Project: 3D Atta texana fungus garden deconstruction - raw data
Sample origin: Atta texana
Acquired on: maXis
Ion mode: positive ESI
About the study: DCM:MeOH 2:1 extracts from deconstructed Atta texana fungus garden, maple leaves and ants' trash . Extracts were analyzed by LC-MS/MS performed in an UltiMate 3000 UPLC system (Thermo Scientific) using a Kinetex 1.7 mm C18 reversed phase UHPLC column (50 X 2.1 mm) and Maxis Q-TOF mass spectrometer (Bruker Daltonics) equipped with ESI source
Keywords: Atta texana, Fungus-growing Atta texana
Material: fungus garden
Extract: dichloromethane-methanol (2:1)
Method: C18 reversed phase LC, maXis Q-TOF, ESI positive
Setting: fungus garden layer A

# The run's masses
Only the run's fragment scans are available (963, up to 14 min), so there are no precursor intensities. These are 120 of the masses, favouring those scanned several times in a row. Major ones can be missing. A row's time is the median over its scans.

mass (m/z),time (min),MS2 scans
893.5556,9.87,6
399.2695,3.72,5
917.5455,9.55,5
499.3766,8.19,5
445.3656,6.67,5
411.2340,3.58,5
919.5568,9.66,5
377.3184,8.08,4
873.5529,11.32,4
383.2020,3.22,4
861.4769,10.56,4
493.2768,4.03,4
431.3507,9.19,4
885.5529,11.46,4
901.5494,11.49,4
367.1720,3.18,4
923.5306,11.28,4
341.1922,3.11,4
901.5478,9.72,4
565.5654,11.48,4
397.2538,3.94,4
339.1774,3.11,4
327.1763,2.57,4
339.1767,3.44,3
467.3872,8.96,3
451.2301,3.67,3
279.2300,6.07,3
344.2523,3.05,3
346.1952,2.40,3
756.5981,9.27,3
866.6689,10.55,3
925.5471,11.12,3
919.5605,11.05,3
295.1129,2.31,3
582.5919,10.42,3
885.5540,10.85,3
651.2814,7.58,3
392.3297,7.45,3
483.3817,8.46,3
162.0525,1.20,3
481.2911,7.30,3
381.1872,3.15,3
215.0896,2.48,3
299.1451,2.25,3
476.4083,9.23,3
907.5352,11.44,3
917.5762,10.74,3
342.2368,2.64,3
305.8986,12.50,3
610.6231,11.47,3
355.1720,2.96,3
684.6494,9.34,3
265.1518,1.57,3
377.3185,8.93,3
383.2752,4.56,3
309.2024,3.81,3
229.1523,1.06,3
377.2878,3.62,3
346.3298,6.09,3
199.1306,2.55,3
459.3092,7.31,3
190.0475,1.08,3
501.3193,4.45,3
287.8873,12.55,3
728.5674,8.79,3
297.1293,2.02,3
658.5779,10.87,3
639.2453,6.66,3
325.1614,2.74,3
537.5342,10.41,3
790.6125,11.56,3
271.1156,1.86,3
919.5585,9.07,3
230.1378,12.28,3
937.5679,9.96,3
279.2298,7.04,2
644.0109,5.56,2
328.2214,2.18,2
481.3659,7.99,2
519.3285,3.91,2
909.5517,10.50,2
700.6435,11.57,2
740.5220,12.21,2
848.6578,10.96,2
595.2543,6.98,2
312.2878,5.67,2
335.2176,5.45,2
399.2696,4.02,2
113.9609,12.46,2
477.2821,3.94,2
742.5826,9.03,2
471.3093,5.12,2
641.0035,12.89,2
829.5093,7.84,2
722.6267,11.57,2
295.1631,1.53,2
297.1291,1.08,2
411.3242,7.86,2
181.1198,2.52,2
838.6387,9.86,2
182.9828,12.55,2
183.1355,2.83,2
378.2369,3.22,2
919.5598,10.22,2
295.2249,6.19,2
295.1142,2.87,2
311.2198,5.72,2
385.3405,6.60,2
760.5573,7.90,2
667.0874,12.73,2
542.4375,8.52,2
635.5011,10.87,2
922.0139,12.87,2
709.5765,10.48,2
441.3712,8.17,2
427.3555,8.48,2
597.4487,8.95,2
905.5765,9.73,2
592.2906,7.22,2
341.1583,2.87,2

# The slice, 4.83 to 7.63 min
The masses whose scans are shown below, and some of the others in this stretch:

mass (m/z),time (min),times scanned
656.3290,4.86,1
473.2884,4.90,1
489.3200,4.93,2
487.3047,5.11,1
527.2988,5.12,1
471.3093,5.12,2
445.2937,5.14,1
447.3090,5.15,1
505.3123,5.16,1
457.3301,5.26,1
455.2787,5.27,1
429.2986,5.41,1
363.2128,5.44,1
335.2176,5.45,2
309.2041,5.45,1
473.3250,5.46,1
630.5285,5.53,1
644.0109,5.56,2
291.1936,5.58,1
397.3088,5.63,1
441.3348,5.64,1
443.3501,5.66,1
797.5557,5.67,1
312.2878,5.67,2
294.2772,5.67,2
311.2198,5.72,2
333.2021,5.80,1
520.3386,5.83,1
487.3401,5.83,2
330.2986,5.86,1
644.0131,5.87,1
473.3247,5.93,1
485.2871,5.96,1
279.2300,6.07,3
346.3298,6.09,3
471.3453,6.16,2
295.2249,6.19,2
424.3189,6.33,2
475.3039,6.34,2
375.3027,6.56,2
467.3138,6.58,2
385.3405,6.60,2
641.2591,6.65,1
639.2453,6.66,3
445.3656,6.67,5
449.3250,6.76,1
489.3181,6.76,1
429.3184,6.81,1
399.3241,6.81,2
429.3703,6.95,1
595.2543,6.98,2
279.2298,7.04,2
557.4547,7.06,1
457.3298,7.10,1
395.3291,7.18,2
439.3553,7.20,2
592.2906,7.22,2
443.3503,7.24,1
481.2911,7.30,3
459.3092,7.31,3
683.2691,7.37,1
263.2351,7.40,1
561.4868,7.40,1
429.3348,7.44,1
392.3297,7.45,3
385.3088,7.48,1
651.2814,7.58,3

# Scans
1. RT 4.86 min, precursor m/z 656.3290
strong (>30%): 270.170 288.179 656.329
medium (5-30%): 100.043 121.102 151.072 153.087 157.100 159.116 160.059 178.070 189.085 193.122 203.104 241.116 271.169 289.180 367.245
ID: Fragments with one fitting formula: 157.100 C12H13+, 121.102 C9H13+.

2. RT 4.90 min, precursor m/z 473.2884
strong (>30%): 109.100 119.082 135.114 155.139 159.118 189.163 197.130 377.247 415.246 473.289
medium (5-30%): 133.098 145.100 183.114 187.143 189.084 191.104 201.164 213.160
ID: Tentative composition C28H41O6+. Some main peaks are unassigned, so the spectrum may be mixed.

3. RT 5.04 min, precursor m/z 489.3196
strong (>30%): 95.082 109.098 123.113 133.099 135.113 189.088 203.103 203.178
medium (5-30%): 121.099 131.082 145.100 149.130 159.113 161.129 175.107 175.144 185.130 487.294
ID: Tentative composition C29H45O6+. A better scan would help confirm this. Some main peaks are unassigned, so the spectrum may be mixed.

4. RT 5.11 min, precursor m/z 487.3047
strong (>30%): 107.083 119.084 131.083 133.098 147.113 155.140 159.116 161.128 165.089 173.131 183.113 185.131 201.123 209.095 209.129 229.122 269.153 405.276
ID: Tentative composition C29H43O6+. A better scan would help confirm this. Some main peaks are unassigned, so the spectrum may be mixed.

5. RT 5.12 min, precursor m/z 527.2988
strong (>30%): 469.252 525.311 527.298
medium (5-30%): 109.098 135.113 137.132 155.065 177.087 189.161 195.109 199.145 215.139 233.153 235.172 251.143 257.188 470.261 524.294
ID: Fragments with one fitting formula: 137.132 C10H17+, 135.113 C5H15N2O2+.

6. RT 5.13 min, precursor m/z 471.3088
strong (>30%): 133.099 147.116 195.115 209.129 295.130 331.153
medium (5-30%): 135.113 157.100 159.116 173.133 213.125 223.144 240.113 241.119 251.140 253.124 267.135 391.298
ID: Ion formula C29H43O5+; adduct and structure open. A better scan would help confirm this. Some main peaks are unassigned, so the spectrum may be mixed.

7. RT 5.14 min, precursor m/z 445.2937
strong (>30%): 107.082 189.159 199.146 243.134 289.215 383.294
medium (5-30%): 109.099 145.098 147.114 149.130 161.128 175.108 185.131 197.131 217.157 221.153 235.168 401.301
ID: Ion formula C27H41O5+; adduct and structure open. A better scan would help confirm this. Some main peaks are unassigned, so the spectrum may be mixed.

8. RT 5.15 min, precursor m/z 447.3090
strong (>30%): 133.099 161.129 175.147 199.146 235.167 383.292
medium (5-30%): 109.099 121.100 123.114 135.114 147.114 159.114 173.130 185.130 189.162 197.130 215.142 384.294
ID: Tentative composition C27H43O5+. A better scan would help confirm this. Some main peaks are unassigned, so the spectrum may be mixed.

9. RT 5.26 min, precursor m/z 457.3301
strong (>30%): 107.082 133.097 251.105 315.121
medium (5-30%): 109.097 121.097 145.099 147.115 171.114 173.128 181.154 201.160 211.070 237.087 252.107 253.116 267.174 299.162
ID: Tentative composition C29H45O4+. A better scan would help confirm this. Some main peaks are unassigned, so the spectrum may be mixed.

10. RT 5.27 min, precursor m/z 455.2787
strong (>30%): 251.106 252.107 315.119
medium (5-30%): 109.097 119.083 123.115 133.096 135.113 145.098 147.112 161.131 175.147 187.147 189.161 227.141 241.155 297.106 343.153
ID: Tentative composition C28H39O5+. Some main peaks are unassigned, so the spectrum may be mixed.

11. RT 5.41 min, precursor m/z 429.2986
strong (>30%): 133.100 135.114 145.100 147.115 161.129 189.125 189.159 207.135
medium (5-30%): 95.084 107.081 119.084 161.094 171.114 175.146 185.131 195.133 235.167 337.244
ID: Tentative composition C27H41O4+. Some main peaks are unassigned, so the spectrum may be mixed.

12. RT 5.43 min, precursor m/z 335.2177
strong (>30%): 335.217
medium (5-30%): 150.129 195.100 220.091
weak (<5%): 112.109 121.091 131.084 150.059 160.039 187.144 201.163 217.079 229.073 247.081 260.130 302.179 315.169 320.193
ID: Tentative composition C18H32NaO4+. A better scan would help confirm this.

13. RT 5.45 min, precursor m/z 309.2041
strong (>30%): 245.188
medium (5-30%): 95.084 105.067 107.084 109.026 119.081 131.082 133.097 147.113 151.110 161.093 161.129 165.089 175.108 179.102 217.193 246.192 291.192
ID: Ion formula C18H29O4+; adduct and structure open. A better scan would help confirm this.

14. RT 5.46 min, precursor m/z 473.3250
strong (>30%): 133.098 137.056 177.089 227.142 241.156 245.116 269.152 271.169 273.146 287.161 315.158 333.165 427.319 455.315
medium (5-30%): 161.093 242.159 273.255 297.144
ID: Ion formula C29H45O5+; adduct and structure open. A better scan would help confirm this.

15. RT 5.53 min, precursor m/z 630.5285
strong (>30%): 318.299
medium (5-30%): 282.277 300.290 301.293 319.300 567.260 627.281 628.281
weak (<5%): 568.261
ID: Tentatively the lipid Cer 36:1;O6 (C36H71NO7, [M+H]+).
Peak assignments: 318.299 C18H40NO3+; 300.290 C18H38NO2+

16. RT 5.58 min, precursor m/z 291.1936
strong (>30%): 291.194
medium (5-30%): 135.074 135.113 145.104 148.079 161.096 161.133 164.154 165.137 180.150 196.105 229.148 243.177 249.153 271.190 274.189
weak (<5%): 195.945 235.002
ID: Tentative composition C18H27O3+. A better scan would help confirm this.

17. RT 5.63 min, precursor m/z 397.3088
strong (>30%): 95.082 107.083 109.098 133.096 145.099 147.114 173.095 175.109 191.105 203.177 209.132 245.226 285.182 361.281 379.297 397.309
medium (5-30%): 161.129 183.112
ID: Ion formula C27H41O2+; adduct and structure open. A better scan would help confirm this. Some main peaks are unassigned, so the spectrum may be mixed.

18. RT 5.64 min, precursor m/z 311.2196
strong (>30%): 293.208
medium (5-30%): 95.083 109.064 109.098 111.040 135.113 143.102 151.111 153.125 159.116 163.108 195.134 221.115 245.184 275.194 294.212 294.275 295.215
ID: Ion formula C18H31O4+; adduct and structure open. A better scan would help confirm this.

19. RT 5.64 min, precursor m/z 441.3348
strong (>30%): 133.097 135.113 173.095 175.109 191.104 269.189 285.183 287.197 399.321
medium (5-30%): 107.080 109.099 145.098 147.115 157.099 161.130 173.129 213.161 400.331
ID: Tentative composition C29H45O3+. This ion alone may not settle the call. Some main peaks are unassigned, so the spectrum may be mixed.

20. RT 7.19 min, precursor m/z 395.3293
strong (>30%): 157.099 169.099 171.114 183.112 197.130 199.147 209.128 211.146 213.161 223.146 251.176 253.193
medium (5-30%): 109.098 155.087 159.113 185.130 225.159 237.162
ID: Tentative composition C28H43O+. This ion alone may not settle the call. Some main peaks are unassigned, so the spectrum may be mixed.

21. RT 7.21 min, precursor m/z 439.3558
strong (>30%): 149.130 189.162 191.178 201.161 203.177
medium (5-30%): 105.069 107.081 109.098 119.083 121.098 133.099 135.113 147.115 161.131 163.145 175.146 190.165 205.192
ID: Ion formula C30H47O2+; adduct and structure open. A better scan would help confirm this. Some main peaks are unassigned, so the spectrum may be mixed.

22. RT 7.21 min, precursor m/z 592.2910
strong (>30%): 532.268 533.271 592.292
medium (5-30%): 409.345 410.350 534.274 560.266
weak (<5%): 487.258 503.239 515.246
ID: C35H38N5O4+; most likely C35H37N5O4 as [M+H]+. No structure assigned.
Peak assignments: 592.292 precursor; 560.266 C34H34N5O3+ (loss of CH4O); 532.268 C33H34N5O2+ (loss of C2H4O2); 515.246 C33H31N4O2+ (loss of C2H7NO2); 487.258 C30H35N2O4+ (loss of C5H3N3)

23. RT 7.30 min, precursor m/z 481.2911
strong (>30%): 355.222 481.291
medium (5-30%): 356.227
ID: C28H42NaO5+; most likely C28H42O5 as [M+Na]+. No structure assigned. Likely class: Prenol lipids.
Peak assignments: 481.291 precursor; 355.222 C21H32NaO3+ (loss of C7H10O2)

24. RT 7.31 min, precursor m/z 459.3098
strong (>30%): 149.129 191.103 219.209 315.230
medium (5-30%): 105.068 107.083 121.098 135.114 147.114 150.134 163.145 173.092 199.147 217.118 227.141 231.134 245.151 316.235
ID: Elutes with scan 23, and the two masses fit one molecule, C28H42O5, as [M+Na]+ there and [M+H]+ here. The ion is then C28H43O5+.

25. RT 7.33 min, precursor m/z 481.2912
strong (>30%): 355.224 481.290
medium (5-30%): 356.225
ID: C28H42NaO5+; most likely C28H42O5 as [M+Na]+. No structure assigned.
Peak assignments: 481.290 precursor; 355.224 C21H32NaO3+ (loss of C7H10O2)

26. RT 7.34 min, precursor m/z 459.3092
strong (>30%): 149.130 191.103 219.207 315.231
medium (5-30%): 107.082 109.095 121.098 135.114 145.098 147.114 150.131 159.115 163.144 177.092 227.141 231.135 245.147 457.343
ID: Comes out with scan 23, and the two masses fit one molecule, C28H42O5, as [M+Na]+ there and [M+H]+ here. That would make the ion C28H43O5+.

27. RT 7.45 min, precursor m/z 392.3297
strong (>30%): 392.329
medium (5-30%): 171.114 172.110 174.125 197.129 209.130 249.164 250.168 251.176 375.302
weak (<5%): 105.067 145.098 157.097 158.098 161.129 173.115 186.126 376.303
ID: Precursor loses NH3 to 375.302. Fragments with one fitting formula: 157.097 C7H13N2O2+.

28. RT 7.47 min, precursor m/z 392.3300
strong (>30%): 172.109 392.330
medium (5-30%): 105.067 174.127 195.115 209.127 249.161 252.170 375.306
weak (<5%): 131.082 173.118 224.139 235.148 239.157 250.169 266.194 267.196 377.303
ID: Fragments with one fitting formula: 174.127 C12H16N+, 173.118 C9H17O3+.

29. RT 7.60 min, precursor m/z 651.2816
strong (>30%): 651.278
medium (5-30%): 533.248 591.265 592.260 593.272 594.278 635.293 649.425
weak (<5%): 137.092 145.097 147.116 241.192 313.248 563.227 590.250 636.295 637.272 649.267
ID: Fragments with one fitting formula: 147.116 C11H15+, 145.097 C6H13N2O2+.

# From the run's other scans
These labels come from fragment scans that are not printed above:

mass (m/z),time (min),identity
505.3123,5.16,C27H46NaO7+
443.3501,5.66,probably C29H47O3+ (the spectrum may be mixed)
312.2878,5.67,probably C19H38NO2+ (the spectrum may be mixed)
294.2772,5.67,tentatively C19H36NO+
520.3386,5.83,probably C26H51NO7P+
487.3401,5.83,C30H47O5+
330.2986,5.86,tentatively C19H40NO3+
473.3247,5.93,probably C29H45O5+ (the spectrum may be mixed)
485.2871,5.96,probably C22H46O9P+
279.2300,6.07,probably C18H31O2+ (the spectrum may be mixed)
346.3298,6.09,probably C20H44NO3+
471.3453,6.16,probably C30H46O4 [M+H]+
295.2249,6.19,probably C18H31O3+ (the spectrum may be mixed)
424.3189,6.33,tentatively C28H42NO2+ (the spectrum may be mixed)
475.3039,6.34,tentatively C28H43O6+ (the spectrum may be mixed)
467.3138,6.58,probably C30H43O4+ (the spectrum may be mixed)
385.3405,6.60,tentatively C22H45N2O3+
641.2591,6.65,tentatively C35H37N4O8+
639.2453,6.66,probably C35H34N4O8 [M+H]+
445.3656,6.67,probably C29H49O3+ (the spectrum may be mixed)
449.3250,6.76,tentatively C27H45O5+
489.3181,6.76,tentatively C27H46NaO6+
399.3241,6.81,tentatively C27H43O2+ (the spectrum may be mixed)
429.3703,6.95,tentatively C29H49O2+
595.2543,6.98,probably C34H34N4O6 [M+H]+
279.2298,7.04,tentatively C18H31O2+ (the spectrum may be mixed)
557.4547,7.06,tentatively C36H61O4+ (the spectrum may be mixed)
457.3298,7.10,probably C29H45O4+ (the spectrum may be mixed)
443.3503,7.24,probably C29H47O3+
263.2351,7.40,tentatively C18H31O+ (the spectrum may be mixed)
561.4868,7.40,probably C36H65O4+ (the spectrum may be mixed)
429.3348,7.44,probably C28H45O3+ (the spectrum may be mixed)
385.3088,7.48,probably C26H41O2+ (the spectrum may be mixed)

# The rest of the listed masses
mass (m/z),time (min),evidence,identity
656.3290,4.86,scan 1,unassigned
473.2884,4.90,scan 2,tentatively C28H41O6+ (the spectrum may be mixed)
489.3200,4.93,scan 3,tentatively C29H45O6+ (the spectrum may be mixed)
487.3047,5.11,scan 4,tentatively C29H43O6+ (the spectrum may be mixed)
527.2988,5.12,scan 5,unassigned
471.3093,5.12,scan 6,probably C29H43O5+ (the spectrum may be mixed)
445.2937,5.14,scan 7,probably C27H41O5+ (the spectrum may be mixed)
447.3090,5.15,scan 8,tentatively C27H43O5+ (the spectrum may be mixed)
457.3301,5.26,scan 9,tentatively C29H45O4+ (the spectrum may be mixed)
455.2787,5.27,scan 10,tentatively C28H39O5+ (the spectrum may be mixed)
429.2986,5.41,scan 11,tentatively C27H41O4+ (the spectrum may be mixed)
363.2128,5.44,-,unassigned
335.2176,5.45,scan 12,tentatively C18H32NaO4+
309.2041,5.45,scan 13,probably C18H29O4+
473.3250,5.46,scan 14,probably C29H45O5+
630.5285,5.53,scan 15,"tentatively Cer 36:1;O6, C36H71NO7 [M+H]+"
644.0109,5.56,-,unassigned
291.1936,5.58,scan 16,tentatively C18H27O3+
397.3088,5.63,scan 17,probably C27H41O2+ (the spectrum may be mixed)
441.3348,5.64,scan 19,tentatively C29H45O3+ (the spectrum may be mixed)
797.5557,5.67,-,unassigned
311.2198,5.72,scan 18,probably C18H31O4+
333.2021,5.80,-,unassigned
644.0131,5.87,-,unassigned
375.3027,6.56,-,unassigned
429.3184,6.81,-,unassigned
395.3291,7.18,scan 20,tentatively C28H43O+ (the spectrum may be mixed)
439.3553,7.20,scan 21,probably C30H47O2+ (the spectrum may be mixed)
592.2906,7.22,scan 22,probably C35H37N5O4 [M+H]+
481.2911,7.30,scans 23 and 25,probably C28H42O5 [M+Na]+
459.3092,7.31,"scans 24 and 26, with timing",probably [M+H]+ of the molecule that gives 481.2911 (C28H42O5)
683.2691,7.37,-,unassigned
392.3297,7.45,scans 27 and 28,unassigned
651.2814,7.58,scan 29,unassigned

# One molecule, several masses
- At 7.30 min, 2 masses probably come from one molecule, C28H42O5: 481.2911 [M+Na]+ and 459.3092 [M+H]+.